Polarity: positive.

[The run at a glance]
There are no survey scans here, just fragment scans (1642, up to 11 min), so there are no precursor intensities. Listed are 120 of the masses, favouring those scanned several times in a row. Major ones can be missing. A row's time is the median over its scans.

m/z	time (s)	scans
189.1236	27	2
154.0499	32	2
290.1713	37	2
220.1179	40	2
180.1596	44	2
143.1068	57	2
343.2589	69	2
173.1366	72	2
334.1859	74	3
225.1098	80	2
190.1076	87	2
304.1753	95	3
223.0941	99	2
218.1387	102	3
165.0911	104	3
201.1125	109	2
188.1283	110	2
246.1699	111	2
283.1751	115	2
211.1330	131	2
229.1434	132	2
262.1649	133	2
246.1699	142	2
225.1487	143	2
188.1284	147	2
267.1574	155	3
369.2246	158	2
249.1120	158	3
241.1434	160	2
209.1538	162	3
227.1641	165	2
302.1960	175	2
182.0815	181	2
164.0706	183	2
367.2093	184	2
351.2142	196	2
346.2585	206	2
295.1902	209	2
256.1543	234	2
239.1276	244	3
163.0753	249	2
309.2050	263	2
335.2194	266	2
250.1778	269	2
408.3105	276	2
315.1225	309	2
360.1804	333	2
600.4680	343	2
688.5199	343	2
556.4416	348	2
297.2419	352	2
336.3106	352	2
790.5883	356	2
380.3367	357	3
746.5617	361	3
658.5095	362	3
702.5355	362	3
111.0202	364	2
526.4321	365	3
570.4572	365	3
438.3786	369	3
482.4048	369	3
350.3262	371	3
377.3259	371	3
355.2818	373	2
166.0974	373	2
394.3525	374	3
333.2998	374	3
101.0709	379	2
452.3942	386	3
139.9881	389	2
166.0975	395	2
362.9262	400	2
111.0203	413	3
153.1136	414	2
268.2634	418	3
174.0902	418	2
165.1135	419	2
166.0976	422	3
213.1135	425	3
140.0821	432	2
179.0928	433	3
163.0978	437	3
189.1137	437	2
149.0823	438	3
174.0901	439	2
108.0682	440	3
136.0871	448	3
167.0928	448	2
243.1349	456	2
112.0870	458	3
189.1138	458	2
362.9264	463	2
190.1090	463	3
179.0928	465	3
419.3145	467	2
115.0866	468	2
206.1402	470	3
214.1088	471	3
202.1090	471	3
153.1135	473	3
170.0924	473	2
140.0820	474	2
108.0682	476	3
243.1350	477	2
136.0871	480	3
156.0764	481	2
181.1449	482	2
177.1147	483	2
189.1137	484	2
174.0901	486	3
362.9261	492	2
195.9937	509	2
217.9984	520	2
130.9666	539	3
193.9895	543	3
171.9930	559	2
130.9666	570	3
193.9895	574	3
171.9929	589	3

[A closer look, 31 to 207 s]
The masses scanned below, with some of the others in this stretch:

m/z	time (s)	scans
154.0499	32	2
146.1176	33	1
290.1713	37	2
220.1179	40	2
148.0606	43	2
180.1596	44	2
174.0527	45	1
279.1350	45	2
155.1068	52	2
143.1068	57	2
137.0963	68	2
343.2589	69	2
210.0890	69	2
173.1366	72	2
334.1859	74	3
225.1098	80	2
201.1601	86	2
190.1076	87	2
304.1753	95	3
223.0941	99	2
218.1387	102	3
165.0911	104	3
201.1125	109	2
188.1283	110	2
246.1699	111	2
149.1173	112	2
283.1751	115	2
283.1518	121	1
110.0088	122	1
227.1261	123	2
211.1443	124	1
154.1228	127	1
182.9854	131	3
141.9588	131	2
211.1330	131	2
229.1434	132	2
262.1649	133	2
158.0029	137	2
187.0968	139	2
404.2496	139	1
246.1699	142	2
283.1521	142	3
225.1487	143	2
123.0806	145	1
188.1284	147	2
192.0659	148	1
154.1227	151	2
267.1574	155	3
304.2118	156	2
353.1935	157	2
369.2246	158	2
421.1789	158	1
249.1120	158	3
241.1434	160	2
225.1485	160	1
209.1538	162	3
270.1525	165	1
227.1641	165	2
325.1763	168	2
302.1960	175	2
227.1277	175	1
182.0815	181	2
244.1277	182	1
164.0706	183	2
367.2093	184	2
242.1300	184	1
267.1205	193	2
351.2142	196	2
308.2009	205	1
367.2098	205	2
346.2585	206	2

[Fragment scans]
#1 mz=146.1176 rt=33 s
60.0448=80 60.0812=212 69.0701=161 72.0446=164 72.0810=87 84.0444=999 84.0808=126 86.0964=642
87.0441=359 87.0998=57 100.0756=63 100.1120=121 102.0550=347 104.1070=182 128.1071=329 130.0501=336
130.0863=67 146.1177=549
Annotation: Ion formula C7H16NO2+; adduct and structure open. This scan alone may not settle the call. (p = 0.97).
Peak formulas, by exact mass: 60.0448: C2H6NO+ (C5H10O lost) | 60.0812: C3H10N+ (C4H6O2 lost) | 69.0701: C5H9+ (C2H7NO2 lost) | 72.0446: C3H6NO+ (C4H10O lost) | 72.0810: C4H10N+ (C3H6O2 lost) | 84.0444: C4H6NO+ | 84.0808: C5H10N+ (C2H6O2 lost) | 86.0964: C5H12N+ (C2H4O2 lost) | 87.0441: C4H7O2+ (C3H9N lost) | 100.0756: C5H10NO+ (C2H6O lost) | 100.1120: C6H14N+ (CH2O2 lost) | 102.0550: C4H8NO2+ (C3H8 lost) | 104.1070: C5H14NO+ (C2H2O lost) | 128.1071: C7H14NO+ (H2O lost) | 130.0863: C6H12NO2+ (CH4 lost) | 146.1177: C7H16NO2+ precursor

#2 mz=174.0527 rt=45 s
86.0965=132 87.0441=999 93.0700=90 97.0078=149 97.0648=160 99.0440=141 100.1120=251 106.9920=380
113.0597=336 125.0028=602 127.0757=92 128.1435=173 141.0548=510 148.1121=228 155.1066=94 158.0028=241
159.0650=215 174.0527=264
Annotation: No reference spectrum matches. No formula scored well. Small ions: 141.0548 C7H9O3+, 113.0597 C6H9O2+, 99.0440 C5H7O2+, 97.0648 C6H9O+, 93.0700 C7H9+.

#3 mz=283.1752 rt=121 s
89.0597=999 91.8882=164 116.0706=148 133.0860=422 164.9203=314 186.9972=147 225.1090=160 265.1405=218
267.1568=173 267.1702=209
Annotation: [M+H]+ of C12H26O7; best candidate, uncertain: Hexaethylene glycol, OCCOCCOCCOCCOCCOCCO.

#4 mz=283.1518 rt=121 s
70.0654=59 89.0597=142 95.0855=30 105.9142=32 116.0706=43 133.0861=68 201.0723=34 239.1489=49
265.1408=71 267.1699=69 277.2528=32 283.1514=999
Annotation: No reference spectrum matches. No formula scored well. Neutral losses: H2O to 265.1408. Small ions: 133.0861 C6H13O3+, 116.0706 C5H10NO2+, 95.0855 C7H11+, 89.0597 C4H9O2+, 70.0654 C4H8N+. Possible markers: 133.0861 (polyethylene glycol unit), 89.0597 (polyethylene glycol unit), 70.0654 (proline immonium).

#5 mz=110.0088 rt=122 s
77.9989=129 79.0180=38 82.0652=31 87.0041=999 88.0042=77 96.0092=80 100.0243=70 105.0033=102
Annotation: Probably not a sample metabolite as such: magnesium adduct ion, MgC3H4NO2+. (p = 0.94)

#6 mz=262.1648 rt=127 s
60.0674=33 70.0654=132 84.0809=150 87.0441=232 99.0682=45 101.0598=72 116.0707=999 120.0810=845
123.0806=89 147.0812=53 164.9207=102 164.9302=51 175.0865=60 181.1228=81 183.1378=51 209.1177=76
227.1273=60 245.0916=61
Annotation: Best ion formula, uncertain: C12H24NO5+. (p = 0.56).
Peak formulas, by exact mass: 87.0441: C4H7O2+ | 101.0598: C5H9O2+ | 123.0806: C8H11O+ | 147.0812: C10H11O+ | 181.1228: C11H17O2+ | 183.1378: C11H19O2+ (CH5NO3 lost) | 209.1177: C12H17O3+ (2 H2O + NH3 lost) | 227.1273: C12H19O4+ (H2O + NH3 lost)

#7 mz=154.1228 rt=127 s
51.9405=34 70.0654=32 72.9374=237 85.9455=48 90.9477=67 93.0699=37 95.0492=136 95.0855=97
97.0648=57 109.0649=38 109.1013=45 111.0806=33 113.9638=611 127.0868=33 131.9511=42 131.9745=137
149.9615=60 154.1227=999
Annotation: Best ion formula, uncertain: C9H16NO+.

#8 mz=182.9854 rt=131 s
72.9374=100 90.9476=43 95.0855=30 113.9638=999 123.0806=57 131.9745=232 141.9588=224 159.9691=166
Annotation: Reads as inorganic or metal-containing ion. (p = 0.80)

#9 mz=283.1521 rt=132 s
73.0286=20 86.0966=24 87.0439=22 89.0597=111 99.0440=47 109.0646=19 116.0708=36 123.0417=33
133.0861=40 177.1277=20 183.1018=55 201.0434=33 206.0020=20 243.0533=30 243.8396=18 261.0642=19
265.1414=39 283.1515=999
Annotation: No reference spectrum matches. No formula scored well. Neutral losses: H2O to 265.1414. Small ions: 133.0861 C6H13O3+, 116.0708 C5H10NO2+, 109.0646 C7H9O+, 99.0440 C5H7O2+, 89.0597 C4H9O2+, 87.0439 C4H7O2+, 86.0966 C5H12N+, 73.0286 C3H5O2+. Possible markers: 133.0861 (polyethylene glycol unit), 89.0597 (polyethylene glycol unit), 86.0966 (leucine or isoleucine immonium).

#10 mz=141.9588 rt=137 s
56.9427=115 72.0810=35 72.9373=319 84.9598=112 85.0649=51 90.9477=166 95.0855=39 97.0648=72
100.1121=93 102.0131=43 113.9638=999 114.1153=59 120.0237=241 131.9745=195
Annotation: Reads as inorganic or metal-containing ion. (p = 0.80)

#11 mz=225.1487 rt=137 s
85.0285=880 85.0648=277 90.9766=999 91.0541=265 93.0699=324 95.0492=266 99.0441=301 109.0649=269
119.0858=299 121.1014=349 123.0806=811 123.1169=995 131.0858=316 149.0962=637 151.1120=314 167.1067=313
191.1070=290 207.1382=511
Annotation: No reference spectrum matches. No formula scored well. Neutral losses: H2O to 207.1382. Small ions: 151.1120 C10H15O+, 149.0962 C10H13O+, 123.1169 C9H15+, 123.0806 C8H11O+, 121.1014 C9H13+, 119.0858 C9H11+, 109.0649 C7H9O+, 99.0441 C5H7O2+, 95.0492 C6H7O+, 93.0699 C7H9+, 91.0541 C7H7+, 85.0648 C5H9O+, 85.0285 C4H5O2+. Possible markers: 91.0541 (benzyl or tropylium).

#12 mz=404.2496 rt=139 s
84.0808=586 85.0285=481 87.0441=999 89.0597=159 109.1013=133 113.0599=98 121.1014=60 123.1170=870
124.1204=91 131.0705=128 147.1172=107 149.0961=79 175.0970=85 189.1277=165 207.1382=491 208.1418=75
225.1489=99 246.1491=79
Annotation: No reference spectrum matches. No formula scored well. Small ions: 149.0961 C10H13O+, 147.1172 C11H15+, 131.0705 C6H11O3+, 123.1170 C9H15+, 121.1014 C9H13+, 113.0599 C6H9O2+, 109.1013 C8H13+, 89.0597 C4H9O2+, 87.0441 C4H7O2+, 85.0285 C4H5O2+, 84.0808 C5H10N+. Possible markers: 89.0597 (polyethylene glycol unit), 84.0808 (lysine or pipecolate immonium).

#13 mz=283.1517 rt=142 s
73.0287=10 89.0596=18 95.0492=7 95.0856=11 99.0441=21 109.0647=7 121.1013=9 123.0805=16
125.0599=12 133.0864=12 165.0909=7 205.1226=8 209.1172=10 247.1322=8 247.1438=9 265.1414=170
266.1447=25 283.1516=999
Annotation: Best ion formula, uncertain: C13H24NaO5+. The call may need more than this one scan. (p = 0.72).
Peak formulas, by exact mass: 73.0287: C3H5O2+ | 89.0596: C4H9O2+ | 95.0492: C6H7O+ | 95.0856: C7H11+ | 99.0441: C5H7O2+ | 109.0647: C7H9O+ | 121.1013: C9H13+ | 123.0805: C8H11O+ | 125.0599: C7H9O2+ | 133.0864: C6H13O3+ | 165.0909: C10H13O2+ | 205.1226: C13H17O2+ | 209.1172: C12H17O3+ | 265.1414: C13H22NaO4+ (H2O lost) | 283.1516: C13H24NaO5+ precursor

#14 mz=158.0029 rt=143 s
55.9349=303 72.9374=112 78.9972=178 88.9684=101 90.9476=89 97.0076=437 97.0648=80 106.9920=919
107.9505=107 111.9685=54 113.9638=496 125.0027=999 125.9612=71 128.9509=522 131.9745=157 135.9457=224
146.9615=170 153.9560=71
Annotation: Probably not a sample metabolite as such: iron adduct ion, FeC5H10O2+. This scan alone may not settle the call. (p = 0.95)

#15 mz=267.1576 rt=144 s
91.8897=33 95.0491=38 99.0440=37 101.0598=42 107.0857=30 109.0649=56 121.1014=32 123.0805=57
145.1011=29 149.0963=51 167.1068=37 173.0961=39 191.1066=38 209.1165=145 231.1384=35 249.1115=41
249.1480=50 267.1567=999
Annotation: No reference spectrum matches. No formula scored well. Neutral losses: H2O to 249.1480. Small ions: 167.1068 C10H15O2+, 149.0963 C10H13O+, 145.1011 C11H13+, 123.0805 C8H11O+, 121.1014 C9H13+, 109.0649 C7H9O+, 107.0857 C8H11+, 101.0598 C5H9O2+, 99.0440 C5H7O2+, 95.0491 C6H7O+.

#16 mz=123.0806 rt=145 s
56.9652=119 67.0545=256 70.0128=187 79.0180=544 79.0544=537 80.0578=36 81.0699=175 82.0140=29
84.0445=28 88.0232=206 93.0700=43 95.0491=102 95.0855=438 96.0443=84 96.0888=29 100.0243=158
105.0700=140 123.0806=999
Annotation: Likely formula C8H10O ([M+H]+, ion C8H11O+). (p = 0.86).
Peak formulas, by exact mass: 67.0545: C5H7+ (C3H4O lost) | 79.0180: C5H3O+ (C3H8 lost) | 79.0544: C6H7+ (C2H4O lost) | 81.0699: C6H9+ (C2H2O lost) | 93.0700: C7H9+ (CH2O lost) | 95.0491: C6H7O+ (C2H4 lost) | 95.0855: C7H11+ (CO lost) | 105.0700: C8H9+ (H2O lost) | 123.0806: C8H11O+ precursor

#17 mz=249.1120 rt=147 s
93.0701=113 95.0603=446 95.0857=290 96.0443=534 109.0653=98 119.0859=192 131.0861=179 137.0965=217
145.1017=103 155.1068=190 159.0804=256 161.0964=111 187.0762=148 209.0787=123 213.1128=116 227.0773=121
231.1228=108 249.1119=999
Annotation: Best ion formula, uncertain: C14H17O4+. (p = 0.75).
Chance of each structure for C14H16O4 [M+H]+: Gelastatin B, CC=CC=CC=C1C=C(CCC(=O)O)C(=O)OC1: 0.05 | Creolophin D, C=C1C(O)C2OC23CC2C4OC4(C)C(=O)C2C13C: 0.04 | CC1C(=O)OC2=C3CC(=O)C4OC4C3(C)CCC21: 0.04 | none of these: 0.87
Peak formulas, by exact mass: 93.0701: C7H9+ | 95.0857: C7H11+ | 109.0653: C7H9O+ | 119.0859: C9H11+ | 131.0861: C10H11+ | 137.0965: C9H13O+ | 145.1017: C11H13+ | 159.0804: C11H11O+ (C3H6O3 lost) | 161.0964: C11H13O+ (C3H4O3 lost) | 187.0762: C12H11O2+ (C2H6O2 lost) | 249.1119: C14H17O4+ precursor

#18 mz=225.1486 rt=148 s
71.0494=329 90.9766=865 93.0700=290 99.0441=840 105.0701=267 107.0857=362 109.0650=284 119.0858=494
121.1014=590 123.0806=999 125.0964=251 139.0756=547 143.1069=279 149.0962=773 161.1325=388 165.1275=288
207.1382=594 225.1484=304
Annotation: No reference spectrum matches. No formula scored well. Neutral losses: H2O to 207.1382, C2H4O2 to 165.1275, CH2O2 + H2O to 161.1325. Small ions: 165.1275 C11H17O+, 161.1325 C12H17+, 149.0962 C10H13O+, 143.1069 C8H15O2+, 139.0756 C8H11O2+, 125.0964 C8H13O+, 123.0806 C8H11O+, 121.1014 C9H13+, 119.0858 C9H11+, 109.0650 C7H9O+, 107.0857 C8H11+, 105.0701 C8H9+, 99.0441 C5H7O2+, 93.0700 C7H9+, 71.0494 C4H7O+.

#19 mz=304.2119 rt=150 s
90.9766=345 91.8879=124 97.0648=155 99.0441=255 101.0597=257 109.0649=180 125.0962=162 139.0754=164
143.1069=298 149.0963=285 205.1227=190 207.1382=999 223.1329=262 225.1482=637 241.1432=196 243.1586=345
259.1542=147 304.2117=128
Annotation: Likely formula C15H26O5 ([M+NH4]+, ion C15H30NO5+). (p = 0.79).
Peak formulas, by exact mass: 97.0648: C6H9O+ | 99.0441: C5H7O2+ | 101.0597: C5H9O2+ | 109.0649: C7H9O+ | 125.0962: C8H13O+ | 139.0754: C8H11O2+ | 143.1069: C8H15O2+ | 149.0963: C10H13O+ | 205.1227: C13H17O2+ | 207.1382: C13H19O2+ | 223.1329: C13H19O3+ | 225.1482: C13H21O3+ | 241.1432: C13H21O4+ | 243.1586: C13H23O4+ (C2H7NO lost) | 259.1542: C13H23O5+ (C2H7N lost) | 304.2117: C15H30NO5+ precursor

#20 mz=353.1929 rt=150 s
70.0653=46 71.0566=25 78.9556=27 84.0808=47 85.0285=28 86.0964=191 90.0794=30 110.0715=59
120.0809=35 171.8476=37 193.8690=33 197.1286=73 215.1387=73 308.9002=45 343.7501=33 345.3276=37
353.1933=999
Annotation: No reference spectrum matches. Formula candidates: C15H25N6O4+ 0.38. Small ions: 120.0809 C8H10N+, 110.0715 C5H8N3+, 86.0964 C5H12N+, 85.0285 C4H5O2+, 84.0808 C5H10N+, 70.0653 C4H8N+. Possible markers: 120.0809 (phenylalanine immonium), 110.0715 (histidine immonium), 86.0964 (leucine or isoleucine immonium).

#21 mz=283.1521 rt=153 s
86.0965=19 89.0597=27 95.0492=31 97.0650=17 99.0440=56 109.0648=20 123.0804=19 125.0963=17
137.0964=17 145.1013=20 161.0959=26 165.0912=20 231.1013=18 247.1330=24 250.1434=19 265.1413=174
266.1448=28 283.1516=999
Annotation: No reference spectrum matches. No formula scored well. Neutral losses: H2O to 265.1413. Small ions: 145.1013 C11H13+, 125.0963 C8H13O+, 123.0804 C8H11O+, 109.0648 C7H9O+, 99.0440 C5H7O2+, 97.0650 C6H9O+, 95.0492 C6H7O+, 89.0597 C4H9O2+, 86.0965 C5H12N+. Possible markers: 89.0597 (polyethylene glycol unit).

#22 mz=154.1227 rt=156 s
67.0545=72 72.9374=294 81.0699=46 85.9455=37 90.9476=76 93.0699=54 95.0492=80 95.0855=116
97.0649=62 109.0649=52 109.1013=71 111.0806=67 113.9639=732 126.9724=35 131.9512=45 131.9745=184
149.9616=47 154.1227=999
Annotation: Reads as inorganic or metal-containing ion. (p = 0.80)

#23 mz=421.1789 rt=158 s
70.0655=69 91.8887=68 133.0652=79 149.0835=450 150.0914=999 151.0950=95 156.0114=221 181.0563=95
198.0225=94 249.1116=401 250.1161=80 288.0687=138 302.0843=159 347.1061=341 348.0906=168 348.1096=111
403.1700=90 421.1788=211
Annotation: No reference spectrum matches. Formula candidates: C21H29N2O5S+ 0.84. If right, neutral C21H28N2O5S, [M+H]+. Assuming C21H29N2O5S+: peaks explained: 403.1700 C21H27N2O4S+, 348.0906 C17H18NO5S+, 347.1061 C17H19N2O4S+, 302.0843 C16H16NO3S+, 288.0687 C15H14NO3S+, 249.1116 C14H17O4+, 198.0225 C8H8NO3S+, 156.0114 C6H6NO2S+, 150.0914 C9H12NO+, 133.0652 C9H9O+, 70.0655 C4H8N+.

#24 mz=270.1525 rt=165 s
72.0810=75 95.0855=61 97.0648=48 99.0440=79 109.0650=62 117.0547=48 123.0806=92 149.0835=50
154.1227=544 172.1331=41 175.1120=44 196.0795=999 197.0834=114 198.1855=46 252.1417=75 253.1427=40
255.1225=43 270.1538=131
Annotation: Best ion formula, uncertain: C14H24NO2S+. (p = 0.57).
Peak formulas, by exact mass: 72.0810: C4H10N+ | 95.0855: C7H11+ | 97.0648: C6H9O+ | 99.0440: C5H7O2+ | 109.0650: C7H9O+ | 123.0806: C8H11O+ | 154.1227: C9H16NO+ | 172.1331: C9H18NO2+ (C5H6S lost) | 175.1120: C12H15O+ | 196.0795: C10H14NOS+ (C4H10O lost) | 198.1855: C12H24NO+ (C2OS lost) | 252.1417: C14H22NOS+ (H2O lost) | 270.1538: C14H24NO2S+ precursor

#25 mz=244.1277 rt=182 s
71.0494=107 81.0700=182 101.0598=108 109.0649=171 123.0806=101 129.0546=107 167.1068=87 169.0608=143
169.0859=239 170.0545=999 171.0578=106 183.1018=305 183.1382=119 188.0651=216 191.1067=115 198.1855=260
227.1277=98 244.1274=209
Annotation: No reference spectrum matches. No formula scored well. Neutral losses: C4H8 to 188.0651. Small ions: 169.0608 C7H9N2O3+, 129.0546 C6H9O3+, 109.0649 C7H9O+, 101.0598 C5H9O2+, 81.0700 C6H9+, 71.0494 C4H7O+.

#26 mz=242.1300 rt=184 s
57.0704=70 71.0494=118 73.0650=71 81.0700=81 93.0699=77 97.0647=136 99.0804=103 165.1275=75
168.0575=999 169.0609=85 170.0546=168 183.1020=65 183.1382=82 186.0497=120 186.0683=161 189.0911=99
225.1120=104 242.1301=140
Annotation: Likely threo-Dihydrobupropion, CC(NC(C)(C)C)C(O)c1cccc(Cl)c1 (C13H20ClNO, [M+H]+). (p = 0.83). Class: Benzene and substituted derivatives. This scan alone may not settle the call.
Chance of each structure for C13H20ClNO [M+H]+: threo-Dihydrobupropion, CC(NC(C)(C)C)C(O)c1cccc(Cl)c1: 0.83 | none of these: 0.17
Peak formulas, by exact mass: 57.0704: C4H9+ | 71.0494: C4H7O+ | 73.0650: C4H9O+ | 81.0700: C6H9+ | 93.0699: C7H9+ | 97.0647: C6H9O+ | 99.0804: C6H11O+ | 165.1275: C11H17O+ (C2H4ClN lost) | 168.0575: C9H11ClN+ (C4H10O lost) | 186.0683: C9H13ClNO+ (C4H8 lost) | 242.1301: C13H21ClNO+ precursor

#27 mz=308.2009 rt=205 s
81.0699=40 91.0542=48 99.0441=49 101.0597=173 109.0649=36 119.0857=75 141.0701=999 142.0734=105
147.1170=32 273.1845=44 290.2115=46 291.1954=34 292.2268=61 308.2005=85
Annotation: Best ion formula, uncertain: C21H26NO+. (p = 0.82).
Peak formulas, by exact mass: 91.0542: C7H7+ | 119.0857: C9H11+ | 141.0701: C11H9+ | 308.2005: C21H26NO+ precursor

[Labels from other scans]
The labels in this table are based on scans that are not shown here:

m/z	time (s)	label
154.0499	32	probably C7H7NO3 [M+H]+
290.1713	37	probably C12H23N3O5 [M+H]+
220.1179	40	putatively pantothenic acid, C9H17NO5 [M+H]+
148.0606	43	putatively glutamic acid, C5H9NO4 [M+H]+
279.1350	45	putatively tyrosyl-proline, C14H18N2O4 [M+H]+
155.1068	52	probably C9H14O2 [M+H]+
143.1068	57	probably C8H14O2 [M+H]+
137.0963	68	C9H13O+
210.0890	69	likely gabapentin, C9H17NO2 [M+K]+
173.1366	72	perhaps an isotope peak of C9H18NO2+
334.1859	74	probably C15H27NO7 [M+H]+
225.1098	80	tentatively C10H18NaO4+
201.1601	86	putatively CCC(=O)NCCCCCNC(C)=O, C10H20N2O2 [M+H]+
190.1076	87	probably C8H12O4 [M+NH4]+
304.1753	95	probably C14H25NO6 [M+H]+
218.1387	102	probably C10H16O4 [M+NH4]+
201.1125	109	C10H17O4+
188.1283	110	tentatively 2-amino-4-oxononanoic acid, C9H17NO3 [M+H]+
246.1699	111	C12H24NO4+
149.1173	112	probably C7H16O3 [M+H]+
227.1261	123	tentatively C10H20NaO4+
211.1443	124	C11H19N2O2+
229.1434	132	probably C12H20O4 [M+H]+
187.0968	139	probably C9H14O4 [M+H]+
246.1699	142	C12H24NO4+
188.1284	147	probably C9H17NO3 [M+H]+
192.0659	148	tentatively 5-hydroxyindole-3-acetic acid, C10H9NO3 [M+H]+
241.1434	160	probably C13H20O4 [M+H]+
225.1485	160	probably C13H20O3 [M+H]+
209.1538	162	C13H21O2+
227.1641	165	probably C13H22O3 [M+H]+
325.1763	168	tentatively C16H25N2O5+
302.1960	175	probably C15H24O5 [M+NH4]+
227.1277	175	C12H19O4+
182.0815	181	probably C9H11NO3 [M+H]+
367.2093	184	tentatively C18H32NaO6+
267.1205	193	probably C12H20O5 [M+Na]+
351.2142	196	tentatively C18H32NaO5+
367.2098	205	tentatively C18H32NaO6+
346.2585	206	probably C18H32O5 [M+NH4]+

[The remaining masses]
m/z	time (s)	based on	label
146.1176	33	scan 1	probably C7H16NO2+
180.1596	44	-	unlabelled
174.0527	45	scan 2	unlabelled
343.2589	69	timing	probably [2M+H]+ of the molecule that gives 210.0890 (likely gabapentin)
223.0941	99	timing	probably [M+Na]+ of the molecule that gives 218.1387 (C10H16O4)
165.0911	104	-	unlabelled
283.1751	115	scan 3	tentatively Hexaethylene glycol, C12H26O7 [M+H]+, usually a lab contaminant
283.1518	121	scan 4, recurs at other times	unlabelled (perhaps background, or a peak's tail)
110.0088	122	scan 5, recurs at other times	probably a magnesium adduct ion (perhaps background, or a peak's tail)
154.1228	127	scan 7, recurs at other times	tentatively C9H16NO+ (perhaps background, or a peak's tail)
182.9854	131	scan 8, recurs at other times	probably an inorganic or metal-containing ion (perhaps background, or a peak's tail)
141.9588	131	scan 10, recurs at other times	probably an inorganic or metal-containing ion (perhaps background, or a peak's tail)
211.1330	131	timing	probably [M+H-H2O]+ of the molecule that gives 229.1434 (C12H20O4)
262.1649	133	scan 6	tentatively C12H24NO5+
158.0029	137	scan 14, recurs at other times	probably an iron adduct ion (perhaps background, or a peak's tail)
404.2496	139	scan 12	unlabelled
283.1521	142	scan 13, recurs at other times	tentatively C13H24NaO5+ (perhaps background, or a peak's tail)
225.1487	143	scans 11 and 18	unlabelled
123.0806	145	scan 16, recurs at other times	probably C8H10O [M+H]+ (perhaps background, or a peak's tail)
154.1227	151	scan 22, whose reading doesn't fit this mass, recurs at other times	unlabelled (perhaps background, or a peak's tail)
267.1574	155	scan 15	unlabelled
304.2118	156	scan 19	probably C15H26O5 [M+NH4]+
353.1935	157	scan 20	unlabelled
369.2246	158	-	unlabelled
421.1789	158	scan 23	unlabelled
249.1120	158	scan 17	tentatively C14H17O4+
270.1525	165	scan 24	tentatively C14H24NO2S+
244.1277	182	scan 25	unlabelled
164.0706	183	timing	probably [M+H-H2O]+ of the molecule that gives 182.0815 (C9H11NO3)
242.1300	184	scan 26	likely threo-Dihydrobupropion, C13H20ClNO [M+H]+
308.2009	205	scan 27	tentatively C21H26NO+

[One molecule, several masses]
- At 69 s, 2 masses probably come from one molecule, likely gabapentin (C9H17NO2): 210.0890 [M+K]+ and 343.2589 [2M+H]+.
- At 102 s, 2 masses probably come from one molecule, C10H16O4: 218.1387 [M+NH4]+ and 223.0941 [M+Na]+.
- At 132 s, 2 masses probably come from one molecule, C12H20O4: 229.1434 [M+H]+ and 211.1330 [M+H-H2O]+.
- At 181 s, 2 masses probably come from one molecule, C9H11NO3: 182.0815 [M+H]+ and 164.0706 [M+H-H2O]+.